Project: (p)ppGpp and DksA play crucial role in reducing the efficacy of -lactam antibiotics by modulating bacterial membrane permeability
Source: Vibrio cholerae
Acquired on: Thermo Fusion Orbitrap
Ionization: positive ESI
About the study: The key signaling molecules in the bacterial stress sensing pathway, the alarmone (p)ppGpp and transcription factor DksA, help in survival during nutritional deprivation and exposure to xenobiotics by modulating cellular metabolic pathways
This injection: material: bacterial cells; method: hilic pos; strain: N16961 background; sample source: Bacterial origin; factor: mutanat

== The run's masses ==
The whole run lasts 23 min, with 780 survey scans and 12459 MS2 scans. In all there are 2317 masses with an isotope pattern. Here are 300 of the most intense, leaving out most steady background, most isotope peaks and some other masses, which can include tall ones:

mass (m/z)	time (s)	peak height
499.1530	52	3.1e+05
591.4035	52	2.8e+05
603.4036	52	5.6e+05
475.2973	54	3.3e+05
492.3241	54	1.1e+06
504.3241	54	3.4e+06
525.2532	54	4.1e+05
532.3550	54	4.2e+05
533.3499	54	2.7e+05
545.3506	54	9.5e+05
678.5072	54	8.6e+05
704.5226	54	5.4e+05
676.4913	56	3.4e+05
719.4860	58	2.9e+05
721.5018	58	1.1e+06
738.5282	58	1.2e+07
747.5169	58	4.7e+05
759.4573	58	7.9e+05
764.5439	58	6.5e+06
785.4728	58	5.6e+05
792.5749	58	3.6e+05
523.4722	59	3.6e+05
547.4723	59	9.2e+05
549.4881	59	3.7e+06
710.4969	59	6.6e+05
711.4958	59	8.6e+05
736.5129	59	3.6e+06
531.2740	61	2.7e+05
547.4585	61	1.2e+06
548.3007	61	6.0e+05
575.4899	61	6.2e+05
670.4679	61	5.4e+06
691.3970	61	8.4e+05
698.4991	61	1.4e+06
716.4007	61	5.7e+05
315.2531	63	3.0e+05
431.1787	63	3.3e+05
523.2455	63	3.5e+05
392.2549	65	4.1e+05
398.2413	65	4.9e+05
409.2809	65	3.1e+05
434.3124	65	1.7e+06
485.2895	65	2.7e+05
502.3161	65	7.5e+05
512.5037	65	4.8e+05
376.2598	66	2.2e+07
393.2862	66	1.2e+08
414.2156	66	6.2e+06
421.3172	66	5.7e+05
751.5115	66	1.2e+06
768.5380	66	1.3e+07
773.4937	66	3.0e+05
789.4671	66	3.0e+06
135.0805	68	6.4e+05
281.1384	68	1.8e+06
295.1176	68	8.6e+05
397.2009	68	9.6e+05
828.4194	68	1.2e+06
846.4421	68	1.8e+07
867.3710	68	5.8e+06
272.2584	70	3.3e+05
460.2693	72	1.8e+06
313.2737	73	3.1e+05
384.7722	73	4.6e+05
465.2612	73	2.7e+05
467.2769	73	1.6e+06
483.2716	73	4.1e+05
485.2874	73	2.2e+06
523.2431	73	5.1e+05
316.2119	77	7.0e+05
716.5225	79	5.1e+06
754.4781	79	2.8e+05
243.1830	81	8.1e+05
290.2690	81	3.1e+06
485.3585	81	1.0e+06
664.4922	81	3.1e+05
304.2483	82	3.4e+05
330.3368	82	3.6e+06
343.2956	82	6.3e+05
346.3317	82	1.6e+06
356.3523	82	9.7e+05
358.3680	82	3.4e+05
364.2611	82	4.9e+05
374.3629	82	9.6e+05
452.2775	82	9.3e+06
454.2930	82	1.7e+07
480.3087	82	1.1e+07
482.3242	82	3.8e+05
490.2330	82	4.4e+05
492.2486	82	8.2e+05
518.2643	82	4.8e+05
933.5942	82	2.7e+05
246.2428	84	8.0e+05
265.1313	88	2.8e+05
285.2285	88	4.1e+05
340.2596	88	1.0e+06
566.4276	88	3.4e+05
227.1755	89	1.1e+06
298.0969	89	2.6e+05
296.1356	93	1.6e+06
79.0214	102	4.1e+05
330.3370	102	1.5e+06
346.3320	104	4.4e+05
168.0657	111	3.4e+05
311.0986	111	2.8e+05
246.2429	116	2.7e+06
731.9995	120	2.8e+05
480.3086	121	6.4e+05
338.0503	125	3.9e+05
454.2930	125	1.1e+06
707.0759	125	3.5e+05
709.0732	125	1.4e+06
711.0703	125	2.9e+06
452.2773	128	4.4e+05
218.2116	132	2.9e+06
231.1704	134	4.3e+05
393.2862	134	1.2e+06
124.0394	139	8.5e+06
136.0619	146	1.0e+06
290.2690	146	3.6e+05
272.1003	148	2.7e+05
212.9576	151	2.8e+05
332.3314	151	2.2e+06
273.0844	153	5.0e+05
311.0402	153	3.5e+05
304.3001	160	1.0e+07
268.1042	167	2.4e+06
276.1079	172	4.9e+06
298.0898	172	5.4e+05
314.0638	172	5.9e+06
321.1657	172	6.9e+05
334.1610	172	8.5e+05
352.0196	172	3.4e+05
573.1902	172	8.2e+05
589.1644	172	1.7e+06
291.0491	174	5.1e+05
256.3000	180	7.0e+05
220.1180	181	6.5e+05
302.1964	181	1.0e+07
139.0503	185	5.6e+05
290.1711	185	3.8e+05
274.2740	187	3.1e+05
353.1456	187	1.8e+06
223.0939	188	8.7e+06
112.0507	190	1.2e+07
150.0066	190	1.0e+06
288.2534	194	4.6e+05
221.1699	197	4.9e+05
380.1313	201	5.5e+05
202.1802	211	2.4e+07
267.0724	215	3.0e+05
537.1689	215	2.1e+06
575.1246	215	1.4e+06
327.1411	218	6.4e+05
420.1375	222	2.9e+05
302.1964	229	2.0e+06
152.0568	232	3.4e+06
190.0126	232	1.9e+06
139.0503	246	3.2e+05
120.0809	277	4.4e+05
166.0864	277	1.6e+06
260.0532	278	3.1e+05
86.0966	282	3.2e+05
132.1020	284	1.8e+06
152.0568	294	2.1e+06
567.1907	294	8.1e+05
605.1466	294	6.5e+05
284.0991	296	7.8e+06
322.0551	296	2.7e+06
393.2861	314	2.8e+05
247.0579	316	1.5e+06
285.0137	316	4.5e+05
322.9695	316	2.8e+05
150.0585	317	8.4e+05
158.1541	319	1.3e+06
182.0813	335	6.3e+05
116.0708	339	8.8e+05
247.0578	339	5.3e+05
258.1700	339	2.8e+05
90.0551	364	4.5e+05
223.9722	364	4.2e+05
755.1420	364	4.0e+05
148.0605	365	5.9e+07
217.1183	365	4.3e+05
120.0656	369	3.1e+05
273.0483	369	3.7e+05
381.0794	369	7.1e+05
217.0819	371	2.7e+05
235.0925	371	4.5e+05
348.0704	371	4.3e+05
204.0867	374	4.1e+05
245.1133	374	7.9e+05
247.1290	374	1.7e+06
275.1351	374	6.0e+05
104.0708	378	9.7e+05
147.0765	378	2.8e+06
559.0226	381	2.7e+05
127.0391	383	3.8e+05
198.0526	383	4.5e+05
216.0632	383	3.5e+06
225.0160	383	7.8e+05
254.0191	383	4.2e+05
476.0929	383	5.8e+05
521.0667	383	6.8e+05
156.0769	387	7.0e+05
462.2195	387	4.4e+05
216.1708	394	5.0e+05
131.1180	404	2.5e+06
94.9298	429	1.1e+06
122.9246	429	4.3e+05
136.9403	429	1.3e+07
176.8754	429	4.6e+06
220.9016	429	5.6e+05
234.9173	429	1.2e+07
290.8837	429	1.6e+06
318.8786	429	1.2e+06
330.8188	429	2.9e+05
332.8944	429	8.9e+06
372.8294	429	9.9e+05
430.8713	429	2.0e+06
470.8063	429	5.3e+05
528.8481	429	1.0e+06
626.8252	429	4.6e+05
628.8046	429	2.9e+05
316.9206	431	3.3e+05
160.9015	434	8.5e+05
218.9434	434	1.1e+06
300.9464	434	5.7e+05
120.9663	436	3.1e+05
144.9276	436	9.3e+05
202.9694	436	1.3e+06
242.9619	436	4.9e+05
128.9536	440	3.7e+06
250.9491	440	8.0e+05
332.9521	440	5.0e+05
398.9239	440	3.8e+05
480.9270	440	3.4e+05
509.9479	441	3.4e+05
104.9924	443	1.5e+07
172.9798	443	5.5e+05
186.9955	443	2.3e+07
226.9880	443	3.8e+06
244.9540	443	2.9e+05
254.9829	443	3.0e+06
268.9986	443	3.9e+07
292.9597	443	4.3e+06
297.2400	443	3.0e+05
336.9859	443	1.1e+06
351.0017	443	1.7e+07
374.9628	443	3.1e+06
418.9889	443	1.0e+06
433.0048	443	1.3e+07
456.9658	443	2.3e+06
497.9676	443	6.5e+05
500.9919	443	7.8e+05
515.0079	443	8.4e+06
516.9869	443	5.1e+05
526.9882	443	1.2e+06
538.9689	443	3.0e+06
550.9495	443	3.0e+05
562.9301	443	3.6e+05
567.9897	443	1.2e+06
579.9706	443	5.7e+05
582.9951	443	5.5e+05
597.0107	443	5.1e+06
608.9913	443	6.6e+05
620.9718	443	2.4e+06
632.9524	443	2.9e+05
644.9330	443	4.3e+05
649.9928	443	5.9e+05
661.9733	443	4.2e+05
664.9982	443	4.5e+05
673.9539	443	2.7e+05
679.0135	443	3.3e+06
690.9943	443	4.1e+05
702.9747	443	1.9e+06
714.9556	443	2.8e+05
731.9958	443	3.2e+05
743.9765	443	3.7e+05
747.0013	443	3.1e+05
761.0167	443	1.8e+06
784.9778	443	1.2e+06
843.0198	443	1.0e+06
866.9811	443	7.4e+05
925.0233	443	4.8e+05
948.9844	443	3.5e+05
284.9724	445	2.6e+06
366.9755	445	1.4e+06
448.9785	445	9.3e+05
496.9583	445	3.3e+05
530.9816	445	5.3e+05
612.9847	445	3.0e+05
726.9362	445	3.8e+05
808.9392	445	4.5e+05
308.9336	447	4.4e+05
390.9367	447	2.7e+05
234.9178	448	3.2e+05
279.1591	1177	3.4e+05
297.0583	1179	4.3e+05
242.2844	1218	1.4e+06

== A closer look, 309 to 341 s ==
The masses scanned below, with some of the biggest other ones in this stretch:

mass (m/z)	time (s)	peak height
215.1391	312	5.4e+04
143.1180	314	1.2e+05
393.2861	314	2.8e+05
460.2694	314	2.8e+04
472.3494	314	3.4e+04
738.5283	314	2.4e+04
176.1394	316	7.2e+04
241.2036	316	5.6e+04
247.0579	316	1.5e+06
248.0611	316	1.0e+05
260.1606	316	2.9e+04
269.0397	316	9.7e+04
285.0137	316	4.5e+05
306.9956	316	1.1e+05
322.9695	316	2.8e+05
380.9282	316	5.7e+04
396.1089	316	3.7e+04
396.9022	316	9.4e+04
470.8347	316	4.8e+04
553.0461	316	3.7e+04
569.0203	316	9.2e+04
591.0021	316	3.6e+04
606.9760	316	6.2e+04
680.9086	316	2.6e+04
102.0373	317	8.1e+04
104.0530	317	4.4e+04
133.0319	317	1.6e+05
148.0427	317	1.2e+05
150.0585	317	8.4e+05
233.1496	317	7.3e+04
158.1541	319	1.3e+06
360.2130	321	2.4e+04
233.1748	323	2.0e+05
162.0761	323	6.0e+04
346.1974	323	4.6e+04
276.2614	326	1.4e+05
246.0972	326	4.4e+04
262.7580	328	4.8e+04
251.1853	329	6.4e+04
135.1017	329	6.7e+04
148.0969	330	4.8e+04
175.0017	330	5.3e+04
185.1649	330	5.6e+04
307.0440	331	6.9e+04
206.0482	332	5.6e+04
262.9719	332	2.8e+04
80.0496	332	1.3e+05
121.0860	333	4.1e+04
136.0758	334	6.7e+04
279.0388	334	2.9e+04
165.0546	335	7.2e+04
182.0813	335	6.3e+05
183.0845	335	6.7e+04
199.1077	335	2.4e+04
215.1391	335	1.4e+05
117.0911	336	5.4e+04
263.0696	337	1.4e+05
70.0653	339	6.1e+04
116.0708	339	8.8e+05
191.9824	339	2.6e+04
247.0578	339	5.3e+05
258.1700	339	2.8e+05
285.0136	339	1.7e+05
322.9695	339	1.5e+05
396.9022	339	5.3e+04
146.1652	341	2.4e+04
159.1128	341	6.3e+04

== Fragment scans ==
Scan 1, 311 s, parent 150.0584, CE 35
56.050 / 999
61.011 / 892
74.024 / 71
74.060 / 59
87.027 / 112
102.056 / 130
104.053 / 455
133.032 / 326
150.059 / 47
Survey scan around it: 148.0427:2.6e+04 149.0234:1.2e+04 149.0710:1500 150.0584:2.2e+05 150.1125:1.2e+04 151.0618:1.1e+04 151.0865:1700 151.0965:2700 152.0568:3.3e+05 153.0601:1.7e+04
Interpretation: C5H11NO2S, seen as [M+H]+. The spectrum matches Methionine, CSCCC(N)C(=O)O (MSI level 2).
Fragment ions: 150.059 C5H12NO2S+ (precursor) | 133.032 C5H9O2S+ loss of NH3 | 104.053 C4H10NS+ loss of CH2O2 | 102.056 C4H8NO2+ loss of CH4S | 87.027 C4H7S+ loss of CH5NO2 | 74.060 C3H8NO+ loss of C2H4OS | 74.024 C2H4NO2+ loss of C3H8S | 61.011 C2H5S+ loss of C3H7NO2 | 56.050 C3H6N+ loss of C2H6O2S

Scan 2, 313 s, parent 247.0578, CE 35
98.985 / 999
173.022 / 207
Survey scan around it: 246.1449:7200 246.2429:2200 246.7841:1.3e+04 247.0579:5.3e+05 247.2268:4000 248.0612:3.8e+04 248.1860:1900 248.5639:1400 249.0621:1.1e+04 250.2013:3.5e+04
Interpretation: Likely glycero-3-phospho-(1'-glycerol), O=P(O)(OCC(O)CO)OCC(O)CO (C6H15O8P, [M+H]+).
Fragment ions: 173.022 C3H10O6P+ loss of C3H6O2 | 98.985 H4O4P+
Structure candidates for C6H15O8P [M+H]+, most likely first: 0.72 glycero-3-phospho-(1'-glycerol), O=P(O)(OCC(O)CO)OCC(O)CO | 0.04 O=P(O)(OCC(O)CO)OC(CO)CO | 0.24 other

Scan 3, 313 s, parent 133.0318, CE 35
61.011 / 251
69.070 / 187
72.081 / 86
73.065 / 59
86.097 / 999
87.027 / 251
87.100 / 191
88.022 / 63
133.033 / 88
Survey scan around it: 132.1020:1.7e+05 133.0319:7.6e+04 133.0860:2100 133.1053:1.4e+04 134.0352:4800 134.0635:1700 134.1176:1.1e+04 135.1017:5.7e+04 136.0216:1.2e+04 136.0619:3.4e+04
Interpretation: Comes out with scan 1, and the two masses fit one molecule, C5H11NO2S, as [M+H]+ there and [M+H-NH3]+ here. Going by this scan only: Mass differences fit CH2O2 to 87.027.

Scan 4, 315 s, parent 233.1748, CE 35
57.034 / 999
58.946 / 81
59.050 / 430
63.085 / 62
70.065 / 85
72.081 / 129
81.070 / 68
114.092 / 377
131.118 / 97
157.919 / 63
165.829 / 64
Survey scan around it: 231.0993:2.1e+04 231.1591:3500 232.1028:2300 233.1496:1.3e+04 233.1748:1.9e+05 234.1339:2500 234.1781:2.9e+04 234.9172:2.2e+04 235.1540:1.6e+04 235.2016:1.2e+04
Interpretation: Tentative composition C12H25O4+.
Fragment ions: 81.070 C6H9+ | 59.050 C3H7O+ | 57.034 C3H5O+

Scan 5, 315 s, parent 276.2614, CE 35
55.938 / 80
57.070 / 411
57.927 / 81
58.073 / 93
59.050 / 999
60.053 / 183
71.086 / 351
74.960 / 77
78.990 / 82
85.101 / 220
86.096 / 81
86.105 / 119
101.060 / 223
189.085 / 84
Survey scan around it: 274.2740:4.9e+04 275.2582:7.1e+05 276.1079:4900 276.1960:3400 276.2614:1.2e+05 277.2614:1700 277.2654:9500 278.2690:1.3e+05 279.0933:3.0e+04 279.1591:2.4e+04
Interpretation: C16H35O3+; most likely C16H34O3 as [M+H]+. No structure assigned. What was isolated is the M+1 isotope of that ion.

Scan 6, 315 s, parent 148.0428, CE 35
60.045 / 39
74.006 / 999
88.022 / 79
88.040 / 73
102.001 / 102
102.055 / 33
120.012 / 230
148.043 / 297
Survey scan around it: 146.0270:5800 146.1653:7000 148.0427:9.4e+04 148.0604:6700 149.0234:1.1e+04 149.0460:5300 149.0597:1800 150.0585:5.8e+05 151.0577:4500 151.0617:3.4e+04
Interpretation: Composition C5H10NO2S+; not identified further. Class: Carboxylic acids and derivatives.
Fragment ions: 148.043 C5H10NO2S+ (precursor) | 120.012 C3H6NO2S+ loss of C2H4 | 102.001 C3H4NOS+ loss of C2H6O | 88.040 C3H6NO2+ loss of C2H4S | 88.022 C3H6NS+ loss of C2H4O2 | 74.006 C2H4NS+ loss of C3H6O2

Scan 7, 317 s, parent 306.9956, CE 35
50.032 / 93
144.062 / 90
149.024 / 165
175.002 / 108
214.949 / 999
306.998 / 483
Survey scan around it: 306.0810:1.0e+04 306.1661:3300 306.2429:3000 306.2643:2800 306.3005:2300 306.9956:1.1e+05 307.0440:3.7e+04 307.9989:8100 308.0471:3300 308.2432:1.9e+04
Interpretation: Reads as inorganic or metal-containing ion. This scan alone may not settle the call.

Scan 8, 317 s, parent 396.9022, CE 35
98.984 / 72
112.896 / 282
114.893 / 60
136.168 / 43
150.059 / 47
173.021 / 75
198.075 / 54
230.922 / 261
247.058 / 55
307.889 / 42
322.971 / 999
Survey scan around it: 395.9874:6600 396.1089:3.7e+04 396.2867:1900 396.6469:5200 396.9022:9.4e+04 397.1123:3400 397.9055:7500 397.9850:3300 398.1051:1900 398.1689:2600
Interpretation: Reads as inorganic or metal-containing ion.

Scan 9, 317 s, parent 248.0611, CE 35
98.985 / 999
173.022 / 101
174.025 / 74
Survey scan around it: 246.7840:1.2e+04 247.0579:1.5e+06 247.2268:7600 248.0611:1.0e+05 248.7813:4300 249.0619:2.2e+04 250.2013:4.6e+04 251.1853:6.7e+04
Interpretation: [M+H]+ of C6H15O8P; best candidate, uncertain: glycero-3-phospho-(1'-glycerol), O=P(O)(OCC(O)CO)OCC(O)CO. What was isolated is the M+1 isotope of that ion.

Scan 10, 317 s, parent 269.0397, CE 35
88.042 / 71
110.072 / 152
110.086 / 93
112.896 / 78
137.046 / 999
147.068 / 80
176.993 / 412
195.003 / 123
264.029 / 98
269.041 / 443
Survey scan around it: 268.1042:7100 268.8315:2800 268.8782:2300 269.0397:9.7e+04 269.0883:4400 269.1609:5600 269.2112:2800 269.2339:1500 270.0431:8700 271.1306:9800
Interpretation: Appears at about the same time as scan 2, and the two masses fit one molecule, C6H15O8P, as [M+H]+ there and [M+Na]+ here. That would make the ion C6H15NaO8P+.

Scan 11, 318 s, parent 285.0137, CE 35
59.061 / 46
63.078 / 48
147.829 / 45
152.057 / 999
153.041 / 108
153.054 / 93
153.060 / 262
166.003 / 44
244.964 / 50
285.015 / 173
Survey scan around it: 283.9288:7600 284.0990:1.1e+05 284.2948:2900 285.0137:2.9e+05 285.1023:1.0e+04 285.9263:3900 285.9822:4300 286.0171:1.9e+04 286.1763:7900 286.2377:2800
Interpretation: Appears at about the same time as scan 2, and the two masses fit one molecule, C6H15O8P, as [M+H]+ there and [M+K]+ here. That would make the ion C6H15KO8P+.

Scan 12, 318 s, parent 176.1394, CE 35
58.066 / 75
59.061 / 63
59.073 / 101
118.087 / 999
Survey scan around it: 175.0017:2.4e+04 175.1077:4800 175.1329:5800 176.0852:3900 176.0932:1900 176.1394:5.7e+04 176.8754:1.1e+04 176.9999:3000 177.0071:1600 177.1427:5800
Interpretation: Tentative composition C7H18N3O2+.
Fragment ions: 118.087 C5H12NO2+ loss of C2H6N2 | 59.061 C2H7N2+ | 58.066 C3H8N+

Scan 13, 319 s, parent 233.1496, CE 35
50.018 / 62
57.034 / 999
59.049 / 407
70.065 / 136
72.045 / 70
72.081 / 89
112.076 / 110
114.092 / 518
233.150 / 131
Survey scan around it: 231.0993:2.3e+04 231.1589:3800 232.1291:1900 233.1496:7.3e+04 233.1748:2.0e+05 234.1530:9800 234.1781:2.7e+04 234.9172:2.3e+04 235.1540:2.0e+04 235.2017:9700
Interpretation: Tentative composition C10H21N2O4+. This ion alone may not settle the call. The spectrum may be mixed.
Fragment ions: 233.150 C10H21N2O4+ (precursor) | 114.092 C6H12NO+ | 112.076 C6H10NO+ | 72.081 C4H10N+ | 72.045 C3H6NO+ | 70.065 C4H8N+ | 59.049 C3H7O+ | 57.034 C3H5O+

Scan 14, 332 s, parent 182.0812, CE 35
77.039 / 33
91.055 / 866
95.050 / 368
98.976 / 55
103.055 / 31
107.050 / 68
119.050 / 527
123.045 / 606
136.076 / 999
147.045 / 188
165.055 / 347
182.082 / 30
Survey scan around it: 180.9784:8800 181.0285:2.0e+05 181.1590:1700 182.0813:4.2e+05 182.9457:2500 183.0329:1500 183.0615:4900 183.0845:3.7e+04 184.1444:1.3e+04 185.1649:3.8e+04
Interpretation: [M+H]+, C9H11NO3, NC(Cc1ccc(O)cc1)C(=O)O, Tyrosine [level 2].
Fragment ions: 182.082 C9H12NO3+ (precursor) | 165.055 C9H9O3+ loss of NH3 | 147.045 C9H7O2+ loss of H2O + NH3 | 136.076 C8H10NO+ loss of CH2O2 | 123.045 C7H7O2+ loss of C2H5NO | 119.050 C8H7O+ loss of CH5NO2 | 107.050 C7H7O+ loss of C2H5NO2 | 103.055 C8H7+ loss of CH5NO3 | 95.050 C6H7O+ loss of C3H5NO2 | 91.055 C7H7+ loss of C2H5NO3

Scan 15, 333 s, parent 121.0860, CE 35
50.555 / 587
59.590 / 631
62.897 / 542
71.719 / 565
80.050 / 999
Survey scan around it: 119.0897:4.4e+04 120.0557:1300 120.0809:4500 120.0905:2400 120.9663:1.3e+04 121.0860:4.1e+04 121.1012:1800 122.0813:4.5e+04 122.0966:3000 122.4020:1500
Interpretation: Tentative composition C5H13O3+. This scan alone may not settle the call. Much of the strong signal is not assigned to this ion.

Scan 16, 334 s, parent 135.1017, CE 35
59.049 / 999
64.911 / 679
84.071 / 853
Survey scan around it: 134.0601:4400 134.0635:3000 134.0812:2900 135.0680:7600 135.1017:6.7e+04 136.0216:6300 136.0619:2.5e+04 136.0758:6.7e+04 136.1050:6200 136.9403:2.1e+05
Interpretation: C6H15O3+; most likely C6H14O3 as [M+H]+. No structure assigned.

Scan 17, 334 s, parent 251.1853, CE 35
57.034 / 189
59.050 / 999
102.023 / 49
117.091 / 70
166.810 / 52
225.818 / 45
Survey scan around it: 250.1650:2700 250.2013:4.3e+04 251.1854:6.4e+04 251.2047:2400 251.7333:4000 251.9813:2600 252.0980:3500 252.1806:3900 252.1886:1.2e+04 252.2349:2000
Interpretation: Tentatively Tetrapropylene glycol, CC(O)COC(C)COC(C)COC(C)CO or a related isomer (C12H26O5, [M+H]+).
Fragment ions: 117.091 C6H13O2+ | 59.050 C3H7O+ | 57.034 C3H5O+
Structure candidates for C12H26O5 [M+H]+, most likely first: 0.38 Tetrapropylene glycol, CC(O)COC(C)COC(C)COC(C)CO | 0.07 CC(O)COCC(C)OC(C)COCC(C)O | 0.06 1-[2-[2-(2-hydroxypropoxy)propoxy]propoxy]propan-2-ol, CC(O)COCC(C)OCC(C)OCC(C)O | 0.04 3-[3-[3-(3-hydroxypropoxy)propoxy]propoxy]propan-1-ol, OCCCOCCCOCCCOCCCO | 0.45 other

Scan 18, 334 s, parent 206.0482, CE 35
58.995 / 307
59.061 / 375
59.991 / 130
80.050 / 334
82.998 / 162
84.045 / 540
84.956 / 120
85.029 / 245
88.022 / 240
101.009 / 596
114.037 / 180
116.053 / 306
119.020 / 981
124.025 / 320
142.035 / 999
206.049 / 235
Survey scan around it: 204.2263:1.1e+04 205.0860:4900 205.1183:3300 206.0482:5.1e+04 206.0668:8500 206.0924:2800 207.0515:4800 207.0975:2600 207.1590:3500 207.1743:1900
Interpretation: Tentative composition C7H12NO4S+. The call may need more than this one scan. Much of the strong signal is not assigned to this ion.

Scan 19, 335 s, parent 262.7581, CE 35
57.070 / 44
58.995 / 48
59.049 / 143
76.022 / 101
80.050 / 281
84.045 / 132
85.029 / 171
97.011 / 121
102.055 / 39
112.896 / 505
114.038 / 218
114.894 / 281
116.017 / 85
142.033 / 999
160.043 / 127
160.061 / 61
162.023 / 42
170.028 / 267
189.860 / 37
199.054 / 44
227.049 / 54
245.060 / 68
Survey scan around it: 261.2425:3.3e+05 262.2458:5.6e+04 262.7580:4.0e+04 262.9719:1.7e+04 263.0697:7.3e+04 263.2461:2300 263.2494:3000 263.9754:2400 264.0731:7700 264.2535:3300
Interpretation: Not annotated. The spectrum may be mixed.

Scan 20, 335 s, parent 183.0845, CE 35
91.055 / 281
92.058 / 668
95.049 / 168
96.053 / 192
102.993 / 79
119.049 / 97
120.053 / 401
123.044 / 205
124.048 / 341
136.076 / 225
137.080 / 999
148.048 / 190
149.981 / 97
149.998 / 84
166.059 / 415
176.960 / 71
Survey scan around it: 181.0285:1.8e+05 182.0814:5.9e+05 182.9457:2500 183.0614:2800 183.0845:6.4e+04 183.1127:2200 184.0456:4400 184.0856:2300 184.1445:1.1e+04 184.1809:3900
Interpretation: Composition C9H12NO3+; not identified further. What was isolated is the M+1 isotope of that ion.

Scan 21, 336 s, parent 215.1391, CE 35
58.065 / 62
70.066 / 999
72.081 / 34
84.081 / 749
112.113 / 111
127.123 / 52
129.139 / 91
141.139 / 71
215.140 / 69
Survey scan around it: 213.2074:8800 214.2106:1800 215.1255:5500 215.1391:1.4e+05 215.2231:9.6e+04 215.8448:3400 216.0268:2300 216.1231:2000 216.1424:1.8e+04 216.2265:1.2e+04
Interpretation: C10H19N2O3+; most likely C10H18N2O3 as [M+H]+. No structure assigned.
Fragment ions: 215.140 C10H19N2O3+ (precursor) | 141.139 C8H17N2+ loss of C2H2O3 | 129.139 C7H17N2+ loss of C3H2O3 | 127.123 C7H15N2+ loss of C3H4O3 | 112.113 C7H14N+ | 84.081 C5H10N+ | 70.066 C4H8N+ | 58.065 C3H8N+

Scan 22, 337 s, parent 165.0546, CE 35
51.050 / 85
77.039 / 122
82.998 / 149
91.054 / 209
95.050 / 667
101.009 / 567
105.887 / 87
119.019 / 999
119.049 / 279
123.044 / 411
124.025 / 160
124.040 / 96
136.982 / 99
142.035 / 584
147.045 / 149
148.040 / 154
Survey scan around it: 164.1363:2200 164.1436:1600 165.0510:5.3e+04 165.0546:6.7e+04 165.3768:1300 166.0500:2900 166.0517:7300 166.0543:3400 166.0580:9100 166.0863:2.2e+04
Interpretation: Appears at about the same time as scan 14, and the two masses fit one molecule, C9H11NO3, as [M+H]+ there and [M+H-NH3]+ here. The ion is then C9H9O3+.

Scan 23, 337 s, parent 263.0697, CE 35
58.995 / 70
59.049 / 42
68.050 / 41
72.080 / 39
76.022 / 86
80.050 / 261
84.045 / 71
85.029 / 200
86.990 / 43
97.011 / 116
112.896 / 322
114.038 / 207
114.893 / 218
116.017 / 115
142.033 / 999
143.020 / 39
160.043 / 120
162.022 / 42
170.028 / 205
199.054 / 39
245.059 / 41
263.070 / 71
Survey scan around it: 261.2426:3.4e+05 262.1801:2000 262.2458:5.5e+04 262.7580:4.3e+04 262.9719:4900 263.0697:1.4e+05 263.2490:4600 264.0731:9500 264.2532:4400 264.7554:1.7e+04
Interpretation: Tentative composition C9H15N2O5S+.
Fragment ions: 263.070 C9H15N2O5S+ (precursor) | 245.059 C9H13N2O4S+ loss of H2O | 170.028 C7H8NO2S+ loss of C2H7NO3 | 162.022 C5H8NO3S+ | 160.043 C6H10NO2S+ | 142.033 C6H8NOS+ | 116.017 C4H6NOS+ | 114.038 C5H8NS+ | 97.011 C5H5S+ | 86.990 C3H3OS+ | 85.029 C4H5O2+ | 84.045 C4H6NO+ | 80.050 C5H6N+ | 76.022 C2H6NS+ | 68.050 C4H6N+ | 59.049 C3H7O+ | 58.995 C2H3S+
Structure candidates for C9H14N2O5S [M+H]+, most likely first: 0.13 O=CCCC(=O)NC(CS)C(=O)NCC(=O)O (in silico) | 0.87 other

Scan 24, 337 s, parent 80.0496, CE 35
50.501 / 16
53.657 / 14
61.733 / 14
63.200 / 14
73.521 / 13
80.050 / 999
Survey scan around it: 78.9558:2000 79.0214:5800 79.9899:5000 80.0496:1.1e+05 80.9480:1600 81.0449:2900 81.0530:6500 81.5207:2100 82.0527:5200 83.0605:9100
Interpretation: Composition C5H6N+; not identified further. This scan alone may not settle the call.

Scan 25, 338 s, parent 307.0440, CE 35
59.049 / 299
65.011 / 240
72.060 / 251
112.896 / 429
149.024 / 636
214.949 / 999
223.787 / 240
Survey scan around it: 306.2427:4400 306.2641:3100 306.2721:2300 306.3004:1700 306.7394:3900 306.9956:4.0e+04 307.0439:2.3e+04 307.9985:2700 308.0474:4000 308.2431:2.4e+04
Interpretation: Reads as inorganic or metal-containing ion. The spectrum may be mixed.

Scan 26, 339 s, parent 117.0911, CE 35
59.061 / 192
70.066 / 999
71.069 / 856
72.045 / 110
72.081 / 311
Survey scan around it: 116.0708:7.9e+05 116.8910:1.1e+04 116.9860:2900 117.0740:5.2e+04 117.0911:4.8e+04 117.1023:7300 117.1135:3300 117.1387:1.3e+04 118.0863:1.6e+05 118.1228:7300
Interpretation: Unknown. The spectrum may be mixed.

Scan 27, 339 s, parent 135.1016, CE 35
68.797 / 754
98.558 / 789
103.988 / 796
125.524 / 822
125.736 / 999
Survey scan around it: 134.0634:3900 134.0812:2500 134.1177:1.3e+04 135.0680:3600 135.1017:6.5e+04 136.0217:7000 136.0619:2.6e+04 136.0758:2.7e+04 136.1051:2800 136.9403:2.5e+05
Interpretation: Composition C6H15O3+; not identified further. This scan alone may not settle the call. Much of the strong signal is not assigned to this ion.

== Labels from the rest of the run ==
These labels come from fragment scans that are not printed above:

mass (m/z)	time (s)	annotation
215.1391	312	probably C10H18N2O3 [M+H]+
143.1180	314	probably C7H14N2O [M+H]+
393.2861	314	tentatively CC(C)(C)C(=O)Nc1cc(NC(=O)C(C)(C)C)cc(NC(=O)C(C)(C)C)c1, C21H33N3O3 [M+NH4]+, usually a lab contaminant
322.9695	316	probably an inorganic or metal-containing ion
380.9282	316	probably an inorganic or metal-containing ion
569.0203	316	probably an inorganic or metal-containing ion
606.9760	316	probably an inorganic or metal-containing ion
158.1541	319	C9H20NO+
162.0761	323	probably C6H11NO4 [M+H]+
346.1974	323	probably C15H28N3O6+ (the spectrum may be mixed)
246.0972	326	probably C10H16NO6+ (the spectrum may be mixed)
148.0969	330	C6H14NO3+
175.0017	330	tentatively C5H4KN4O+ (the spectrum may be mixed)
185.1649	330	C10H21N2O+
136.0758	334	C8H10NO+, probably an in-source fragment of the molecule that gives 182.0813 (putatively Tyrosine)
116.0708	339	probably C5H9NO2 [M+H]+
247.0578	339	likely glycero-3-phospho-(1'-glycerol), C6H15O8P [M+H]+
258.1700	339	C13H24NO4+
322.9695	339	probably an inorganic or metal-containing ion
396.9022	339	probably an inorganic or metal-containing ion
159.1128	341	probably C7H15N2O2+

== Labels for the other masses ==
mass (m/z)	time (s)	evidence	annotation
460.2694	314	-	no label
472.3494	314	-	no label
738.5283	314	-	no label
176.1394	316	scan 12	tentatively C7H18N3O2+
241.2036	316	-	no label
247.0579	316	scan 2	likely glycero-3-phospho-(1'-glycerol), C6H15O8P [M+H]+
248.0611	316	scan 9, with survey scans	probably an isotope peak of 247.0579
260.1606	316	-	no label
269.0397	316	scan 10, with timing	probably [M+Na]+ of the molecule that gives 247.0579 (likely glycero-3-phospho-(1'-glycerol))
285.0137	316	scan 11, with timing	probably [M+K]+ of the molecule that gives 247.0579 (likely glycero-3-phospho-(1'-glycerol))
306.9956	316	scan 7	probably an inorganic or metal-containing ion
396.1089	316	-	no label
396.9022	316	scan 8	probably an inorganic or metal-containing ion
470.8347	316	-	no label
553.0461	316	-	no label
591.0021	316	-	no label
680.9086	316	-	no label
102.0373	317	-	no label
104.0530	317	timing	probably an in-source fragment of the molecule that gives 150.0585 (putatively Methionine)
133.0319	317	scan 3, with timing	probably [M+H-NH3]+ of the molecule that gives 150.0585 (putatively Methionine)
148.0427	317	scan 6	C5H10NO2S+
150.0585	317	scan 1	putatively Methionine, C5H11NO2S [M+H]+
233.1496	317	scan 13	tentatively C10H21N2O4+ (the spectrum may be mixed)
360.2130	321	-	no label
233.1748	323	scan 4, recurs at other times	tentatively C12H25O4+ (perhaps background, or a peak's tail)
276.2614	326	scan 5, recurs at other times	perhaps an isotope peak of C16H35O3+ (perhaps background, or a peak's tail)
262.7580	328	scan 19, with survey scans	probably an isotope peak of 260.7609
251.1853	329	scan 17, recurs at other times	tentatively Tetrapropylene glycol or an isomer, C12H26O5 [M+H]+, usually a lab contaminant (perhaps background, or a peak's tail)
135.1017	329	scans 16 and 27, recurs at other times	probably C6H14O3 [M+H]+ (perhaps background, or a peak's tail)
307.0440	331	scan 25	probably an inorganic or metal-containing ion
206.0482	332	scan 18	tentatively C7H12NO4S+ (the spectrum may be mixed)
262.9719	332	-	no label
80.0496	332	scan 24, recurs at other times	probably C5H6N+ (perhaps background, or a peak's tail)
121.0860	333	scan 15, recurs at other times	tentatively C5H13O3+ (the spectrum may be mixed) (perhaps background, or a peak's tail)
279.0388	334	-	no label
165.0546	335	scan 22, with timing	probably [M+H-NH3]+ of the molecule that gives 182.0813 (putatively Tyrosine)
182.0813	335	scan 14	putatively Tyrosine, C9H11NO3 [M+H]+
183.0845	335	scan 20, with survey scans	probably an isotope peak of 182.0813
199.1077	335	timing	probably [M+NH4]+ of the molecule that gives 182.0813 (putatively Tyrosine)
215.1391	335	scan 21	probably C10H18N2O3 [M+H]+
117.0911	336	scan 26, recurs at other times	no label (perhaps background, or a peak's tail)
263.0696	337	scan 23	tentatively C9H15N2O5S+
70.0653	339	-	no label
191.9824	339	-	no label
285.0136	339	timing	probably [M+K]+ of the molecule that gives 247.0578 (likely glycero-3-phospho-(1'-glycerol))
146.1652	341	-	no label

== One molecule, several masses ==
- At 316 s, 3 masses probably come from one molecule, likely glycero-3-phospho-(1'-glycerol) (C6H15O8P): 247.0579 [M+H]+, 269.0397 [M+Na]+ and 285.0137 [M+K]+.
- At 317 s, 3 masses probably come from one molecule, putatively Methionine (C5H11NO2S): 150.0585 [M+H]+, 133.0319 [M+H-NH3]+ and 104.0530 fragment.
- At 335 s, 4 masses probably come from one molecule, putatively Tyrosine (C9H11NO3): 182.0813 [M+H]+, 199.1077 [M+NH4]+, 165.0546 [M+H-NH3]+ and 136.0758 fragment.
- At 339 s, 2 masses probably come from one molecule, likely glycero-3-phospho-(1'-glycerol) (C6H15O8P): 247.0578 [M+H]+ and 285.0136 [M+K]+.